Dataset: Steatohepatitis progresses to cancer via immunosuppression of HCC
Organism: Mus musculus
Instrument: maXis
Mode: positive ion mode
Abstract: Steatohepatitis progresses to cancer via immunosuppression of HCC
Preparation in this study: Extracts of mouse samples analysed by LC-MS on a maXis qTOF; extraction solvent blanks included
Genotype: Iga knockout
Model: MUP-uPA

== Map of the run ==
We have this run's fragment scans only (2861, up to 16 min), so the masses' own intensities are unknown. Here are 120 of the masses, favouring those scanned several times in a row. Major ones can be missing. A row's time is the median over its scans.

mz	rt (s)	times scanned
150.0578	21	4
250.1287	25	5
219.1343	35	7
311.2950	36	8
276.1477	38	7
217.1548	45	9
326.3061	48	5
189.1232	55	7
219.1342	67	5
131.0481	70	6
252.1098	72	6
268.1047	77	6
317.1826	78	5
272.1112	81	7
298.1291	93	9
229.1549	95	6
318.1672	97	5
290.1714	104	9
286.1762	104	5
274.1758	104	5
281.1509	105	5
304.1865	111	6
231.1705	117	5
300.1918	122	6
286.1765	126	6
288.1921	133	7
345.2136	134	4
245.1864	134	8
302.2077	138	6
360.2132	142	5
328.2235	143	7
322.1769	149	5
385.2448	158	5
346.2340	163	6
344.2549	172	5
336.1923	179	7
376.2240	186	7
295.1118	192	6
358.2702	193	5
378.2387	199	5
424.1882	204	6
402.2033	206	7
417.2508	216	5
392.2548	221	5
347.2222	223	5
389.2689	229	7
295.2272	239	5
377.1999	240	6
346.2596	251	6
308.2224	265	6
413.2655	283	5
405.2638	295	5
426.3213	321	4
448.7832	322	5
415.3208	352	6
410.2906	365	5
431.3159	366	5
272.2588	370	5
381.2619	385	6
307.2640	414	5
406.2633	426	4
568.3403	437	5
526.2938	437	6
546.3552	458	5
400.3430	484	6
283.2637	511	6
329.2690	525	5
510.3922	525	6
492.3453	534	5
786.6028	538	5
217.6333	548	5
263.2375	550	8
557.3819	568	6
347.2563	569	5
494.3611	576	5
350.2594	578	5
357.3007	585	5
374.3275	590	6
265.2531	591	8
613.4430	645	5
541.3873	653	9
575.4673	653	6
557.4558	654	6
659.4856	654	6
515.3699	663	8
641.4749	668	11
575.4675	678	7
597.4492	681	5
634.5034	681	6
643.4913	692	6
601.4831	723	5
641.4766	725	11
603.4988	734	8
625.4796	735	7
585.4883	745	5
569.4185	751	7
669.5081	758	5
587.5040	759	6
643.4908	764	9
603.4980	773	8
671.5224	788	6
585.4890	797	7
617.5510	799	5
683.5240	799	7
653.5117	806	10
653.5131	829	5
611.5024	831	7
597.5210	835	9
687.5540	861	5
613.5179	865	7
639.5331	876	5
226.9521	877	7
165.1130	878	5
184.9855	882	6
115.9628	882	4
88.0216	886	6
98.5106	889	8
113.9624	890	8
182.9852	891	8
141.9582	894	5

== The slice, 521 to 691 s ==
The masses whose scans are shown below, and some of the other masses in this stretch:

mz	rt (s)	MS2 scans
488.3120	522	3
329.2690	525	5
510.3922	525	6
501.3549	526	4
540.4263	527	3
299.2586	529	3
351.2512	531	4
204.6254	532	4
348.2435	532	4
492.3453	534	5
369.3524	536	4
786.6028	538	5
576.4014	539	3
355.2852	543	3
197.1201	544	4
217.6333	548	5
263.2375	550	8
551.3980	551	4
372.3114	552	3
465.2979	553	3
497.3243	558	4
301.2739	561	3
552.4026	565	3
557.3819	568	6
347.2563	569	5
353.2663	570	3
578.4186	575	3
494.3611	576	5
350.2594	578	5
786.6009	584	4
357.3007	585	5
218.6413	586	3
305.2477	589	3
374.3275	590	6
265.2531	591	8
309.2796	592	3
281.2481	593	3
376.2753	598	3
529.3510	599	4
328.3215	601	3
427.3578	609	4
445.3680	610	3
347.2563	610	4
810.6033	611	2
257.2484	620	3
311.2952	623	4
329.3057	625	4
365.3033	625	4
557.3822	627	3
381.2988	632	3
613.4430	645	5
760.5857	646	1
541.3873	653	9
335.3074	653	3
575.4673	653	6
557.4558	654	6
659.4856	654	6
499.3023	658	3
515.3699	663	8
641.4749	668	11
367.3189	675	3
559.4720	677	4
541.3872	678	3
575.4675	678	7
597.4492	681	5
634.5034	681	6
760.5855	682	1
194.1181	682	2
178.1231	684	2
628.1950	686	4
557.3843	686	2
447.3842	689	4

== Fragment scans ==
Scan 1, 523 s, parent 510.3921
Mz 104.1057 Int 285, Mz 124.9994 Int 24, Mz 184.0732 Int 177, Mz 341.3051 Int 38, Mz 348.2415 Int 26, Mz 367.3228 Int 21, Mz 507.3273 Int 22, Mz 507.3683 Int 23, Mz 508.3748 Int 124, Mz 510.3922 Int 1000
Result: Likely formula C26H56NO6P ([M+H]+, ion C26H57NO6P+). This scan alone may not settle the call. Estimated probability 0.75.

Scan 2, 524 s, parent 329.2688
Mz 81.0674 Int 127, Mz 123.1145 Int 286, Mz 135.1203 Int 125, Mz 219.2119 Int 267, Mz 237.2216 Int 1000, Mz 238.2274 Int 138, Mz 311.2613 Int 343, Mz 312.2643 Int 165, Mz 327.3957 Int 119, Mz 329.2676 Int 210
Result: Ion formula C19H37O4+; adduct and structure open.

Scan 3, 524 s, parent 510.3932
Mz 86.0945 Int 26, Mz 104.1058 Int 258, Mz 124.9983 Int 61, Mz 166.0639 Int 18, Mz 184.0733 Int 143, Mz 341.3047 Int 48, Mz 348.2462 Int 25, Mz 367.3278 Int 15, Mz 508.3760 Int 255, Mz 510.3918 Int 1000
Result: Fragments: 184.0733 C5H15NO4P+, 104.1058 C5H14NO+. Likely formula C26H56NO6P ([M+H]+, ion C26H57NO6P+). Estimated probability 0.95. Likely class: Glycerophospholipids.

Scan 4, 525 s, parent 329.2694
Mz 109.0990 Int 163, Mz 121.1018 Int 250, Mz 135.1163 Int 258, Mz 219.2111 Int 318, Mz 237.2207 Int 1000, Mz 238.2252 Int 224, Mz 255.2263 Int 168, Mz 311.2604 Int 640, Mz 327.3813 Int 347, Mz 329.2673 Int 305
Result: Assigned ions: 237.2207 C16H29O+, 135.1163 C10H15+. A weak lead: MG 16:1, C19H36O4, [M+H]+.

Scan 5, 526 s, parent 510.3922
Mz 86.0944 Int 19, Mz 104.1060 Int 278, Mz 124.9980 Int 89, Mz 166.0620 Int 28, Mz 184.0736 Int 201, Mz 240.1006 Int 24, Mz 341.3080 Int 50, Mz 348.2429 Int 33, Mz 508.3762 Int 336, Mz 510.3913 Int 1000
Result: Ion formula C26H57NO6P+; adduct and structure open.

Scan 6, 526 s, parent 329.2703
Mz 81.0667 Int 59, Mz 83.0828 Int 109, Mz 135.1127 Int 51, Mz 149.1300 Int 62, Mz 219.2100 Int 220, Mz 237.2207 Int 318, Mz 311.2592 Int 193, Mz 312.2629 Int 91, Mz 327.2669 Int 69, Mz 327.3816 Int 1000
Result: Ion formula probably C19H37O4+. Much of the strong signal is not assigned to this ion.

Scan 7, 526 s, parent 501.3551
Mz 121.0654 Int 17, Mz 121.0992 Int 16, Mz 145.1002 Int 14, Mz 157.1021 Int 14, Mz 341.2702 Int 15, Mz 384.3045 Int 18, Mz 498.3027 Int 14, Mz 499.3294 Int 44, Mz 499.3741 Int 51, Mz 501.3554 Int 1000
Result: Ion formula probably C29H50NaO5+. This ion alone may not settle the call.

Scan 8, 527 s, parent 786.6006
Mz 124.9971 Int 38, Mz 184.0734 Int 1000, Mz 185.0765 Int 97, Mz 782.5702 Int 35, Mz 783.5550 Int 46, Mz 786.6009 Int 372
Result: PC 36:2, C44H84NO8P, [M+H]+; phosphatidylcholine by its class-specific fragments.

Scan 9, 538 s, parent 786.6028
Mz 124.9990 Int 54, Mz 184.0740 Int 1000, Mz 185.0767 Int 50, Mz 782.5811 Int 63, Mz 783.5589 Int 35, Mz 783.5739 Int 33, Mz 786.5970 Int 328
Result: Level 3: PC 36:2 | C44H84NO8P | [M+H]+.

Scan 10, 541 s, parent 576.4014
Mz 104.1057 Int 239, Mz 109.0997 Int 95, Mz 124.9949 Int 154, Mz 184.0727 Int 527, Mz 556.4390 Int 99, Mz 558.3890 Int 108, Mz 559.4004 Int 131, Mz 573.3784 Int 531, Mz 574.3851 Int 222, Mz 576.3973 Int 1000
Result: Peaks explained: 184.0727 C5H15NO4P+, 104.1057 C5H14NO+. Level 3: LPC 22:2 | C30H58NO7P | [M+H]+. The chain is known only by its carbons and double bonds.

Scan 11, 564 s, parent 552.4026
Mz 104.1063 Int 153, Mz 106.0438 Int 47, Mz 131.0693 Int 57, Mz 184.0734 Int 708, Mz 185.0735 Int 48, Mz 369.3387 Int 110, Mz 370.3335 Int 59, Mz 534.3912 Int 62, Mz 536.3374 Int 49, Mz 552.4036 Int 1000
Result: Peaks explained: 184.0734 C5H15NO4P+, 104.1063 C5H14NO+. lysophosphatidylcholine; LPC 20:0; C28H58NO7P; [M+H]+.

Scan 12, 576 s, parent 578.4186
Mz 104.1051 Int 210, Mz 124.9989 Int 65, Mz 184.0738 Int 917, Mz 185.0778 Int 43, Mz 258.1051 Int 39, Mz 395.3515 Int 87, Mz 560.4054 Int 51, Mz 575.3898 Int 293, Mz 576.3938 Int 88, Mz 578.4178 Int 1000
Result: [M+H]+ of LPC 22:1, C30H60NO7P (rule-based lipid annotation).

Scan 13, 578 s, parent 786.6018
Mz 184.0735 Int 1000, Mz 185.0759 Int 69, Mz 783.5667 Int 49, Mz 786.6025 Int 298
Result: PC 36:2, C44H84NO8P, [M+H]+; phosphatidylcholine by its class-specific fragments.

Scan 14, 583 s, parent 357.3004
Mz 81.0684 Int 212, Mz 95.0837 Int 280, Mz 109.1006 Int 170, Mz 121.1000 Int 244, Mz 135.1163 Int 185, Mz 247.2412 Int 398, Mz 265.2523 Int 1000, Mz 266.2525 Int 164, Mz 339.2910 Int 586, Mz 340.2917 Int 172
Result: Assigned ions: 265.2523 C18H33O+, 247.2412 C18H31+. Lipid MG 18:1 (C21H40O4, [M+H]+), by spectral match. The chain is known only by its carbons and double bonds.

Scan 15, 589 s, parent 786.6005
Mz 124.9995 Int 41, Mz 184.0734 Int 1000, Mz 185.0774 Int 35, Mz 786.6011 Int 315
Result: Assigned product ions: 184.0734 C5H15NO4P+, 124.9995 C2H6O4P+. PC 36:2, C44H84NO8P, [M+H]+; phosphatidylcholine by its class-specific fragments. Sum composition; the individual chains are not resolved.

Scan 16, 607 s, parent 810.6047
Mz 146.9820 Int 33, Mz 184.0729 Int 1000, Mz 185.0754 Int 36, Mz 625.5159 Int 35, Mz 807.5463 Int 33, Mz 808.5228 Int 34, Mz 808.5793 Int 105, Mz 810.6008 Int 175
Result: Likely formula C46H84NO8P ([M+H]+, ion C46H85NO8P+). Estimated probability 0.93.

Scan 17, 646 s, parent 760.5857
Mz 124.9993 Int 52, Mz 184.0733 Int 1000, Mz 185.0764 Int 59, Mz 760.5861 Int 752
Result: [M+H]+ of PC 34:1, C42H82NO8P (rule-based lipid annotation).

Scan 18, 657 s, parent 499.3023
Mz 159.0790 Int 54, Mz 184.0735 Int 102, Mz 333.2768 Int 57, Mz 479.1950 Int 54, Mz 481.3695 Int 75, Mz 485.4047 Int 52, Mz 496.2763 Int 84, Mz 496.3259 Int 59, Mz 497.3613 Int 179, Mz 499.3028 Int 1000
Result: Unassigned.

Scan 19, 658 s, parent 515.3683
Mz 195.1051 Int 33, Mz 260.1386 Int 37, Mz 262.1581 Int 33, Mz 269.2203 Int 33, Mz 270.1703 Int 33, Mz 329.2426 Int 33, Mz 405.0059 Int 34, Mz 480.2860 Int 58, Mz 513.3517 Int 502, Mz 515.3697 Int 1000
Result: Ion formula probably C30H52NaO5+. This scan alone may not settle the call.

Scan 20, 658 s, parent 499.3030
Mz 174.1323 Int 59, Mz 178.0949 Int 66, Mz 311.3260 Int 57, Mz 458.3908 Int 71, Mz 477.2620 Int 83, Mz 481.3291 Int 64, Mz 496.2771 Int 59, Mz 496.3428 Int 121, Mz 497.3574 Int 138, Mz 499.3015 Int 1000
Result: Unassigned.

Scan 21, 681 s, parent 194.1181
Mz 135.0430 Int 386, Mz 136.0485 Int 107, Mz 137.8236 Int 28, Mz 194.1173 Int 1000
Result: Ion formula C11H16NO2+; adduct and structure open. Estimated probability 0.98.

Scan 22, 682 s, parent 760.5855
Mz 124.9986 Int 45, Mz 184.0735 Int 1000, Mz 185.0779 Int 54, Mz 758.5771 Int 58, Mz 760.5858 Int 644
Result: Fragment formulas: 184.0735 C5H15NO4P+, 124.9986 C2H6O4P+. Level 3: PC 34:1 | C42H82NO8P | [M+H]+.

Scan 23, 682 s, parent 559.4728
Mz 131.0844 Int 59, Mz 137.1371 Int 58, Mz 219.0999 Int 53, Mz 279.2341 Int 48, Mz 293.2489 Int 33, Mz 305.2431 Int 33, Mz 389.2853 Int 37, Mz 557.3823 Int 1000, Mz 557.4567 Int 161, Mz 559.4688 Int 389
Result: Ion formula probably C36H63O4+. This scan alone may not settle the call.

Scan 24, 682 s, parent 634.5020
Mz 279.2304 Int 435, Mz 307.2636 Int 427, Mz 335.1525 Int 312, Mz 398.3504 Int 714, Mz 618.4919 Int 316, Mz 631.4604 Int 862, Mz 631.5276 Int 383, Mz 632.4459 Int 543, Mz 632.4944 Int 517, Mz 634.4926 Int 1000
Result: No confident match or formula.

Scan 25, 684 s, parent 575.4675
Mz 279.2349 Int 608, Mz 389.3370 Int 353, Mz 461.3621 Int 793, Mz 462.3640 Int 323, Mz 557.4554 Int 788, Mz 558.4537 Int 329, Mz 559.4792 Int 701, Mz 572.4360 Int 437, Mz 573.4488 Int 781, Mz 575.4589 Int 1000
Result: Neutral losses: H2O to 557.4554.

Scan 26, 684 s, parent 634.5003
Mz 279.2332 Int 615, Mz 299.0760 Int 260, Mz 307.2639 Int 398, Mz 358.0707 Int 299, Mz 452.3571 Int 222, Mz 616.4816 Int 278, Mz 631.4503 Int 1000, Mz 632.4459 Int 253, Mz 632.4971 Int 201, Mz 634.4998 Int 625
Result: Unknown.

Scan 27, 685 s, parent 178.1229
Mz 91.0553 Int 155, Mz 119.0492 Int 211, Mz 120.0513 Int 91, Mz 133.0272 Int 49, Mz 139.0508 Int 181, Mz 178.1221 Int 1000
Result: Ion formula C11H16NO+; adduct and structure open.

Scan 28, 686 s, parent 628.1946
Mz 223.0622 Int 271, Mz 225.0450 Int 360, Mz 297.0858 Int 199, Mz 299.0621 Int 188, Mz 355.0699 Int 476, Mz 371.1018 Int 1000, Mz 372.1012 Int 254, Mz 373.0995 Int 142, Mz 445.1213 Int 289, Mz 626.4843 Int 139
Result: Reads as siloxane background ion. This scan alone may not settle the call. Estimated probability 0.93.

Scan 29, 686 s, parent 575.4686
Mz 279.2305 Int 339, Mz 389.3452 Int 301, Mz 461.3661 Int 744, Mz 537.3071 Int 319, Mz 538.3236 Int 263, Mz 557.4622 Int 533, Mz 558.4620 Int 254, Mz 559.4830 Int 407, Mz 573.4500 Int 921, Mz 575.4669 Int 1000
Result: Ion formula probably C36H63O5+.

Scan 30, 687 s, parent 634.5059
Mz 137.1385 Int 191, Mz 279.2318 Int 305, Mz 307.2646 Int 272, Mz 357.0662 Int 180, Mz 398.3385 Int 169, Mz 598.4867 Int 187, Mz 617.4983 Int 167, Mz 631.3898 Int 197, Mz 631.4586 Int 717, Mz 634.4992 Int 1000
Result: Fragments: 398.3385 C27H44NO+, 279.2318 C18H31O2+. Ion formula probably C38H68NO6+.

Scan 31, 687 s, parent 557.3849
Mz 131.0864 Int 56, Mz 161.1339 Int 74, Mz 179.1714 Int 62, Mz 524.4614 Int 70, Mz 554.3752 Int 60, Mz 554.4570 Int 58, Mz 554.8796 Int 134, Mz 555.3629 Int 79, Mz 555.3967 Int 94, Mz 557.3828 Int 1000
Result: Ion formula probably C34H53O6+.

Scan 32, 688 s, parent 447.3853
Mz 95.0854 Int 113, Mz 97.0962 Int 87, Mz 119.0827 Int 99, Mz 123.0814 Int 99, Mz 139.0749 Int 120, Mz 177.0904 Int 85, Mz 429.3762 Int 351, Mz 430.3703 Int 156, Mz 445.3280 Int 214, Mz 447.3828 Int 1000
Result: Assigned ions: 177.0904 C11H13O2+, 139.0749 C8H11O2+, 95.0854 C7H11+. Ion formula probably C29H51O3+.

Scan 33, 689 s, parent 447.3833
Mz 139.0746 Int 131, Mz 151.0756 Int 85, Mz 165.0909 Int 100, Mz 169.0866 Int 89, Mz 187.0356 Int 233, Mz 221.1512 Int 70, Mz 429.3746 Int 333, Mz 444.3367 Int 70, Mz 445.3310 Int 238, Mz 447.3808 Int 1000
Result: Fragment formulas: 165.0909 C10H13O2+, 151.0756 C9H11O2+, 139.0746 C8H11O2+. Likely formula C29H50O3 ([M+H]+, ion C29H51O3+).

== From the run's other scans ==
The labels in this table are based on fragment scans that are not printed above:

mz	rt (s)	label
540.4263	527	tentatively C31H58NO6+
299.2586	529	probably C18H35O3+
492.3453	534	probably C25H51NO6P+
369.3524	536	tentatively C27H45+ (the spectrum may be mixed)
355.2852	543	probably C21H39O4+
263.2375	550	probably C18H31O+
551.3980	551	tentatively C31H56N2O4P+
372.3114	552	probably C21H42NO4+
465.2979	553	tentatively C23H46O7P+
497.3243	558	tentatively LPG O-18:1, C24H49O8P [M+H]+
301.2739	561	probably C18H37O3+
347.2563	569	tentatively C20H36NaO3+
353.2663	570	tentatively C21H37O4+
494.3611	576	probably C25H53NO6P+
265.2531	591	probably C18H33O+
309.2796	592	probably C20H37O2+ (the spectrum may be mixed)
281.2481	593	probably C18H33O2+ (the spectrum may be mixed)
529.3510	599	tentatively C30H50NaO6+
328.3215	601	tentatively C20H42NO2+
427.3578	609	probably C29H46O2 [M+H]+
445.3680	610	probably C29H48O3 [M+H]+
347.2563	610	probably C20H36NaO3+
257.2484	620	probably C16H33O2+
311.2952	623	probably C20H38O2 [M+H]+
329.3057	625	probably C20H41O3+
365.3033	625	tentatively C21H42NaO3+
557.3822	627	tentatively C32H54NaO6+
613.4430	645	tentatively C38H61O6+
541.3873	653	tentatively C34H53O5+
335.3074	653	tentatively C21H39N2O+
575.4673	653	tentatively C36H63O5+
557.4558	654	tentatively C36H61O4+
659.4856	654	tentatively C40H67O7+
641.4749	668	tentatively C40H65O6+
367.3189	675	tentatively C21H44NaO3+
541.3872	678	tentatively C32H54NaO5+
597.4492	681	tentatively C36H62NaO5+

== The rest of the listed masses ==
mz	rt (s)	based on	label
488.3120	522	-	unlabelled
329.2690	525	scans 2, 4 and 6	tentatively MG 16:1, C19H36O4 [M+H]+
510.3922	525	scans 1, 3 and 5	probably C26H56NO6P [M+H]+
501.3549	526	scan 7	tentatively C29H50NaO5+
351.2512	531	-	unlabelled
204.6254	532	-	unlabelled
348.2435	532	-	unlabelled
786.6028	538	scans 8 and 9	PC 36:2, C44H84NO8P [M+H]+
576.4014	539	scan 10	LPC 22:2, C30H58NO7P [M+H]+
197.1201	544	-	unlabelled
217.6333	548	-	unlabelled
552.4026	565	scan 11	LPC 20:0, C28H58NO7P [M+H]+
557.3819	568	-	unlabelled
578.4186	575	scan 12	LPC 22:1, C30H60NO7P [M+H]+
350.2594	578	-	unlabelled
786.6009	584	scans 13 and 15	PC 36:2, C44H84NO8P [M+H]+
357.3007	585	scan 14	putatively MG 18:1, C21H40O4 [M+H]+
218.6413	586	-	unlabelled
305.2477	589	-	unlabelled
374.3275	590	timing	probably [M+NH4]+ of the molecule that gives 357.3007 (putatively MG 18:1)
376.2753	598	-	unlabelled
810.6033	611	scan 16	probably C46H84NO8P [M+H]+
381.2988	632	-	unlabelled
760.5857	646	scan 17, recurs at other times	PC 34:1, C42H82NO8P [M+H]+ (perhaps background, or a peak's tail)
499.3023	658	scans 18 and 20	unlabelled
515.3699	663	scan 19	tentatively C30H52NaO5+
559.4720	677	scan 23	tentatively C36H63O4+
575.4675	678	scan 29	tentatively C36H63O5+
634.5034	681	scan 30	tentatively C38H68NO6+
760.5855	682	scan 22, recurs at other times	PC 34:1, C42H82NO8P [M+H]+ (perhaps background, or a peak's tail)
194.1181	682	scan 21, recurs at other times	C11H16NO2+ (perhaps background, or a peak's tail)
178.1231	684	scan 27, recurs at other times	probably C11H16NO+ (perhaps background, or a peak's tail)
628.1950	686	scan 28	probably a siloxane background ion
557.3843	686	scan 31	tentatively C34H53O6+
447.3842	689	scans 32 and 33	probably C29H50O3 [M+H]+

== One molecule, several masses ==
- At 585 s, 2 masses probably come from one molecule, putatively MG 18:1 (C21H40O4): 357.3007 [M+H]+ and 374.3275 [M+NH4]+.